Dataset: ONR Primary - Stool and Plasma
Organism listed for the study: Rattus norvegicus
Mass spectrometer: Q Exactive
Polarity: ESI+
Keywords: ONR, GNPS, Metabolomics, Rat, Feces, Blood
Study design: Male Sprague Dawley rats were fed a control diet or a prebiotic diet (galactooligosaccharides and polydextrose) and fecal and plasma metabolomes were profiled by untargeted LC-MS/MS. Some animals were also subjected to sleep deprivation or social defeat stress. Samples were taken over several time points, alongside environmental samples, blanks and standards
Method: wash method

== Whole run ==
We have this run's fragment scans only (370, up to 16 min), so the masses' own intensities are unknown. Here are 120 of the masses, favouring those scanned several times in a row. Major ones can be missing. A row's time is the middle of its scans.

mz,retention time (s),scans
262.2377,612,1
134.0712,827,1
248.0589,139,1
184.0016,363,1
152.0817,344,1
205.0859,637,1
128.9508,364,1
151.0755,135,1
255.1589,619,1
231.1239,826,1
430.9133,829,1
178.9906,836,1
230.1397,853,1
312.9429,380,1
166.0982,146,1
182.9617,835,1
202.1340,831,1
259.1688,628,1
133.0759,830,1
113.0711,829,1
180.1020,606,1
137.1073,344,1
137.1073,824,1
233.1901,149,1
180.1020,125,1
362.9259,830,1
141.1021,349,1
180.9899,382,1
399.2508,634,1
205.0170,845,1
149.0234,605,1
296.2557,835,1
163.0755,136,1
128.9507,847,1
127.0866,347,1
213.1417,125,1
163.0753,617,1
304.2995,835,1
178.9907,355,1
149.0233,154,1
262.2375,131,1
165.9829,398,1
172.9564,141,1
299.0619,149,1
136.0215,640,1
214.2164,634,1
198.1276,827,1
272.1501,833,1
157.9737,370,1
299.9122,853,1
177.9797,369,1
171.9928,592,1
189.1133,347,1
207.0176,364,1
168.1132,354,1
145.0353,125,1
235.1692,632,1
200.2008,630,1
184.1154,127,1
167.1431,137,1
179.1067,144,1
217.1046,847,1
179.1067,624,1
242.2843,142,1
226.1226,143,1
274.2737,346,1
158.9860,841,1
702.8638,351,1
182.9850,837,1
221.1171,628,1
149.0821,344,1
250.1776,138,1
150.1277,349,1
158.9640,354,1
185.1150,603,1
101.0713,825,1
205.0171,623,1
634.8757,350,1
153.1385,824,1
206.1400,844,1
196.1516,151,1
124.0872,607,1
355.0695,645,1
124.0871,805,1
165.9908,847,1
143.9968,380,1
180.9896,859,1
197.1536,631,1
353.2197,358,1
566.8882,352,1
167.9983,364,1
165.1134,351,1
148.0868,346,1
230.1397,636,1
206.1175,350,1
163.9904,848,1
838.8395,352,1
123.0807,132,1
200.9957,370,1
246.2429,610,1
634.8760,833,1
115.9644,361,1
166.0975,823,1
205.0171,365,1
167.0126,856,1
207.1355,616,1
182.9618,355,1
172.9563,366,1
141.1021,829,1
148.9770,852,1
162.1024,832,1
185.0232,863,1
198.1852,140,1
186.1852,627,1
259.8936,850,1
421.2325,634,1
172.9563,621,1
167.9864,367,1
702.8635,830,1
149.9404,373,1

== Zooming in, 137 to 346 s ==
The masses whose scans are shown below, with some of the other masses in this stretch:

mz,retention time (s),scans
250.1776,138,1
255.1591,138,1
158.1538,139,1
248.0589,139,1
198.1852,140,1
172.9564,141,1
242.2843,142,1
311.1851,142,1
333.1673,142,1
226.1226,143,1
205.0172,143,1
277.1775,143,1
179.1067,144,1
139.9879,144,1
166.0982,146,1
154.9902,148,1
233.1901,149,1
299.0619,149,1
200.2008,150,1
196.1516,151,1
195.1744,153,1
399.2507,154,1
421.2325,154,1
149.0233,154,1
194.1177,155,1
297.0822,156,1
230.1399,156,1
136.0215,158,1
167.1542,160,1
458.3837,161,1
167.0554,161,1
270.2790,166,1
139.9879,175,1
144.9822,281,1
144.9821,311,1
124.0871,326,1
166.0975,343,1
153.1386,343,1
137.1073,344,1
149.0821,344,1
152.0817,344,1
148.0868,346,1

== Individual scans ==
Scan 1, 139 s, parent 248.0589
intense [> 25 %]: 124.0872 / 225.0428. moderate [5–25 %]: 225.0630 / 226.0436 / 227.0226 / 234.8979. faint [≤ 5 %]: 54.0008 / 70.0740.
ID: Reads as siloxane background ion. (p = 0.95)

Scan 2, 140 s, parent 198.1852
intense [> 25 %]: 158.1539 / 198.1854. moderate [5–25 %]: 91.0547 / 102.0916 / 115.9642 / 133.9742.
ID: Ion formula probably C12H24NO+. (p = 0.74).
Annotated peaks:
91.0547: C7H7+
102.0916: C5H12NO+ (C7H12 lost)
158.1539: C9H20NO+ (C3H4 lost)
198.1854: C12H24NO+ precursor

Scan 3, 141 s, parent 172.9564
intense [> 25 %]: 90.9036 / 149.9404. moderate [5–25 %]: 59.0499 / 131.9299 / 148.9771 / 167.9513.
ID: Reads as inorganic or metal-containing ion. (p = 0.80)

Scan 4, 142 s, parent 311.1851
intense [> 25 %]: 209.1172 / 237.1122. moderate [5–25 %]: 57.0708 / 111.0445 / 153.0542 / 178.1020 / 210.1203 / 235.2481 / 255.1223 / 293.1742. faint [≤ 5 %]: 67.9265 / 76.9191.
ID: Ion C17H27O5+, likely [M+H]+ of C17H26O5; structure open. (p = 0.82).
Annotated peaks:
57.0708: C4H9+
111.0445: C6H7O2+
153.0542: C8H9O3+ (C9H18O2 lost)
209.1172: C12H17O3+ (C5H10O2 lost)
237.1122: C13H17O4+ (C4H10O lost)
255.1223: C13H19O5+ (C4H8 lost)
293.1742: C17H25O4+ (H2O lost)

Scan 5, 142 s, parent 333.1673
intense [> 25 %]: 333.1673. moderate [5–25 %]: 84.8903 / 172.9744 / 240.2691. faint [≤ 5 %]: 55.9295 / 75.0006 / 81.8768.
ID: Appears at about the same time as scan 4, and the two masses fit one molecule, C17H26O5, as [M+H]+ there and [M+Na]+ here. The ion is then C17H26NaO5+.

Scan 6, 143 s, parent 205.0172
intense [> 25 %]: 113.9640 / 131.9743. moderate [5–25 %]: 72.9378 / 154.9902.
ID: Reads as inorganic or metal-containing ion. (p = 0.80)

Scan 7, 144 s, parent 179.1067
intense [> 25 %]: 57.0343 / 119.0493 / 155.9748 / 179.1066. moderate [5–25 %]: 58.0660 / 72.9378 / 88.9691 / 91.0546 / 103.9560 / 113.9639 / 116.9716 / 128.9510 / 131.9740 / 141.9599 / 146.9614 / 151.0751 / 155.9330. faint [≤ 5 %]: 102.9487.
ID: Ion C11H15O2+, likely [M+H]+ of C11H14O2; structure open. (p = 0.85).
Annotated peaks:
57.0343: C3H5O+ (C8H10O lost)
91.0546: C7H7+ (C4H8O2 lost)
119.0493: C8H7O+ (C3H8O lost)
151.0751: C9H11O2+ (C2H4 lost)
179.1066: C11H15O2+ precursor

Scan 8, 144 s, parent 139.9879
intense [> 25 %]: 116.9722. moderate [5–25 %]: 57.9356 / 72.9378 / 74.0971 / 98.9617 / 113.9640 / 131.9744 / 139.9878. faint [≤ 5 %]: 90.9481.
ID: Reads as inorganic or metal-containing ion. (p = 0.80)

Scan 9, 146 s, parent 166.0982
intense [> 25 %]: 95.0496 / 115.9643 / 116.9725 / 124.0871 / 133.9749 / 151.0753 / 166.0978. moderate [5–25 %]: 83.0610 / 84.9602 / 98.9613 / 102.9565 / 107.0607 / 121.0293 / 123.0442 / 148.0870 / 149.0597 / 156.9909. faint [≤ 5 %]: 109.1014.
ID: Ion C8H12N3O+, likely [M+H]+ of C8H11N3O; structure open.

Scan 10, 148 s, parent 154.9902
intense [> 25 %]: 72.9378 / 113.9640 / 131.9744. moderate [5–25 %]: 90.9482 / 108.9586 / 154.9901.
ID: Reads as inorganic or metal-containing ion. (p = 0.80)

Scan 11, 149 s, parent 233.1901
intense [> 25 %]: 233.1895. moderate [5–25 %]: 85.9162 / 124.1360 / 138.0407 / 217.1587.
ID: Ion formula probably C16H25O+.

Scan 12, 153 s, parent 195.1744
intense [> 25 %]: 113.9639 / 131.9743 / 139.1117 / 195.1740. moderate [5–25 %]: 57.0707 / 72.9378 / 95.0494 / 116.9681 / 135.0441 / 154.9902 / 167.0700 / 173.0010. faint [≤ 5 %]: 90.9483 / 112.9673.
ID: The ion is C13H23O+. This scan alone may not settle the call.

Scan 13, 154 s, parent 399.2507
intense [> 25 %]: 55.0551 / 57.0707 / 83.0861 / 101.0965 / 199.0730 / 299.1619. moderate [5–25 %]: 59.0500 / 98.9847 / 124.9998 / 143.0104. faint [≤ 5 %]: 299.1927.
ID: [M+H]+ of C18H39O7P; best candidate, uncertain: Tri(butoxyethyl)phosphate, CCCCOCCOP(=O)(OCCOCCCC)OCCOCCCC. (p = 0.57). Class: Organic phosphoric acids and derivatives.
Annotated peaks:
55.0551: C4H7+
57.0707: C4H9+
59.0500: C3H7O+
83.0861: C6H11+
98.9847: H4O4P+
101.0965: C6H13O+
124.9998: C2H6O4P+
143.0104: C2H8O5P+
199.0730: C6H16O5P+
299.1619: C12H28O6P+ (C6H12O lost)
Candidates for C18H39O7P [M+H]+, with the chance of each:
Tri(butoxyethyl)phosphate, CCCCOCCOP(=O)(OCCOCCCC)OCCOCCCC (0.57)
something else (0.43)

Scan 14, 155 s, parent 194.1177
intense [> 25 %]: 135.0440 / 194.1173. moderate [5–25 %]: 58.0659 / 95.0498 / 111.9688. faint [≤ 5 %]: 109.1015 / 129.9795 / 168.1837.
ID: [M]+ of C11H16NO2; a weak lead is (4-carboxyphenyl)methyl-trimethylazanium, C[N+](C)(C)Cc1ccc(C(=O)O)cc1 or something close to it. (p = 0.52).
Annotated peaks:
58.0659: C3H8N+ (C8H8O2 lost)
95.0498: C6H7O+ (C5H9NO lost)
109.1015: C8H13+ (C3H3NO2 lost)
135.0440: C8H7O2+ (C3H9N lost)
194.1173: C11H16NO2+ precursor
Candidates for C11H16NO2 [M]+, with the chance of each:
(4-carboxyphenyl)methyl-trimethylazanium, C[N+](C)(C)Cc1ccc(C(=O)O)cc1 (0.35)
(3-carboxyphenyl)methyl-trimethylazanium, C[N+](C)(C)Cc1cccc(C(=O)O)c1 (0.06)
something else (0.59)

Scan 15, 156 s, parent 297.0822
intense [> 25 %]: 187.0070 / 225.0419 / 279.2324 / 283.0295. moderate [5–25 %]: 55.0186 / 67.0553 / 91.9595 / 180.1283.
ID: Reads as siloxane background ion. This scan alone may not settle the call. (p = 0.93)

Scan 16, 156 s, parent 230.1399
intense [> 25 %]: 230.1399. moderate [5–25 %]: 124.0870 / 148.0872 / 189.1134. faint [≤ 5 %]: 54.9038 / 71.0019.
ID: Ion formula probably C12H16N5+. (p = 0.86).
Annotated peaks:
124.0870: C6H10N3+ (C6H6N2 lost)
148.0872: C8H10N3+ (C4H6N2 lost)
189.1134: C10H13N4+ (C2H3N lost)
230.1399: C12H16N5+ precursor

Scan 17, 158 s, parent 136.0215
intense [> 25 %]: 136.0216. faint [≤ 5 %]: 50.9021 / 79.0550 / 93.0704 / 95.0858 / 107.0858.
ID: Ion formula probably C7H6NS+. This scan alone may not settle the call.

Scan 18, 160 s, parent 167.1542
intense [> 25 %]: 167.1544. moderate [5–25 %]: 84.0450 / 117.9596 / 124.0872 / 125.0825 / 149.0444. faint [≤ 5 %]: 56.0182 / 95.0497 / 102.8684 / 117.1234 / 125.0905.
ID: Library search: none. Formula: undetermined.

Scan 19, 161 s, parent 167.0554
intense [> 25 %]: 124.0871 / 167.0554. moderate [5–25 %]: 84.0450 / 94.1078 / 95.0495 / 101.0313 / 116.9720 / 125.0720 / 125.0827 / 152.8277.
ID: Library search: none. Formula: undetermined.

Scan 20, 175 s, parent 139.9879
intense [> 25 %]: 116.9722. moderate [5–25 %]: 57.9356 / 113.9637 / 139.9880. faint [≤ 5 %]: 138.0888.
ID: Reads as inorganic or metal-containing ion. (p = 0.80)

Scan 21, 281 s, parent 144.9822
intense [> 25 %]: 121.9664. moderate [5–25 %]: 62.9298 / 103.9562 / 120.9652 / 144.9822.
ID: Reads as inorganic or metal-containing ion. (p = 0.80)

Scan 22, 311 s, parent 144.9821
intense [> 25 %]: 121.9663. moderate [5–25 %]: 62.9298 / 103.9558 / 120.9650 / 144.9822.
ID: Reads as inorganic or metal-containing ion. (p = 0.80)

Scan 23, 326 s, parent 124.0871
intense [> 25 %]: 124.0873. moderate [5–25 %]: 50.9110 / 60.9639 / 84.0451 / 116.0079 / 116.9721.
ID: The ion is C6H10N3+. This scan alone may not settle the call.

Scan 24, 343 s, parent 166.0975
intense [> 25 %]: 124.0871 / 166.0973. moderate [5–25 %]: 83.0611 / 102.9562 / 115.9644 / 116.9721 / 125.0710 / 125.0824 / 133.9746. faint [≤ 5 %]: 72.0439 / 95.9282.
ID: Ion C8H12N3O+, likely [M+H]+ of C8H11N3O; structure open. This scan alone may not settle the call. (p = 0.88).
Annotated peaks:
72.0439: C3H6NO+ (C5H6N2 lost)
83.0611: C4H7N2+ (C4H5NO lost)
124.0871: C6H10N3+ (C2H2O lost)
125.0710: C6H9N2O+ (C2H3N lost)
166.0973: C8H12N3O+ precursor

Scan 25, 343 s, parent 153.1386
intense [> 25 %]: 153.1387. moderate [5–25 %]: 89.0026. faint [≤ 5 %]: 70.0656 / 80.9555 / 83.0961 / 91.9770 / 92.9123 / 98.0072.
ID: The ion is C9H17N2+. This scan alone may not settle the call.

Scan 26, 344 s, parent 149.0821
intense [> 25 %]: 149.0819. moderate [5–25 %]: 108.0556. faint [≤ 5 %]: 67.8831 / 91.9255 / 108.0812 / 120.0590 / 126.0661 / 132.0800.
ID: Ion formula probably C7H9N4+.

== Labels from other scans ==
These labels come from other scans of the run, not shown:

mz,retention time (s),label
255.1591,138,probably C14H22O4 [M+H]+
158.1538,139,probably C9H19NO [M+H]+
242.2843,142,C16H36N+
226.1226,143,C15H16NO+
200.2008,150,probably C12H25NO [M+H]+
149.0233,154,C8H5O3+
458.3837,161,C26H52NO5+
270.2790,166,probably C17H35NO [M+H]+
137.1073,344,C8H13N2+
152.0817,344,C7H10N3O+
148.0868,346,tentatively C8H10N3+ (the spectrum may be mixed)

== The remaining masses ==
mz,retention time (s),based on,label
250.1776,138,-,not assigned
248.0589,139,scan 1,probably a siloxane background ion
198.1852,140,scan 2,tentatively C12H24NO+
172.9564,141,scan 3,probably an inorganic or metal-containing ion
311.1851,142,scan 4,probably C17H26O5 [M+H]+
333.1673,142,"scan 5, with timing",probably [M+Na]+ of the molecule that gives 311.1851 (C17H26O5)
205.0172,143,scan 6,probably an inorganic or metal-containing ion
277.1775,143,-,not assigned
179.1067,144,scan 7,probably C11H14O2 [M+H]+
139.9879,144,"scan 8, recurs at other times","probably an inorganic or metal-containing ion (perhaps background, or a peak's tail)"
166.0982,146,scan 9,probably C8H11N3O [M+H]+
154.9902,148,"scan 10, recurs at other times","probably an inorganic or metal-containing ion (perhaps background, or a peak's tail)"
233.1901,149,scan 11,tentatively C16H25O+
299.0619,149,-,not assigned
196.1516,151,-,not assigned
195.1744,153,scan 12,probably C13H23O+
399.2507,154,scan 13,"tentatively Tri(butoxyethyl)phosphate, C18H39O7P [M+H]+, usually a lab contaminant"
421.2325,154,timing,"probably [M+Na]+ of the molecule that gives 399.2507 (tentatively Tri(butoxyethyl)phosphate), usually a lab contaminant"
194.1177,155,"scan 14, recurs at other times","tentatively (4-carboxyphenyl)methyl-trimethylazanium or an isomer, C11H16NO2 [M]+, usually a lab contaminant (perhaps background, or a peak's tail)"
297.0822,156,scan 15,probably a siloxane background ion
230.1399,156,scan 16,tentatively C12H16N5+
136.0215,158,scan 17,tentatively C7H6NS+
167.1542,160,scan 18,not assigned
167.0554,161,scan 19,not assigned
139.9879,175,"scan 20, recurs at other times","probably an inorganic or metal-containing ion (perhaps background, or a peak's tail)"
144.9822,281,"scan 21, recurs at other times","probably an inorganic or metal-containing ion (perhaps background, or a peak's tail)"
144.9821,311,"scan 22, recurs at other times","probably an inorganic or metal-containing ion (perhaps background, or a peak's tail)"
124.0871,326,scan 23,probably C6H10N3+
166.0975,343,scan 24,probably C8H11N3O [M+H]+
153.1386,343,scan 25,probably C9H17N2+
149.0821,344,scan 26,tentatively C7H9N4+

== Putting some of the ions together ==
- At 142 s, 2 masses probably come from one molecule, C17H26O5: 311.1851 [M+H]+ and 333.1673 [M+Na]+.
- At 154 s, 2 masses probably come from one molecule, tentatively Tri(butoxyethyl)phosphate (C18H39O7P), usually a lab contaminant: 399.2507 [M+H]+ and 421.2325 [M+Na]+.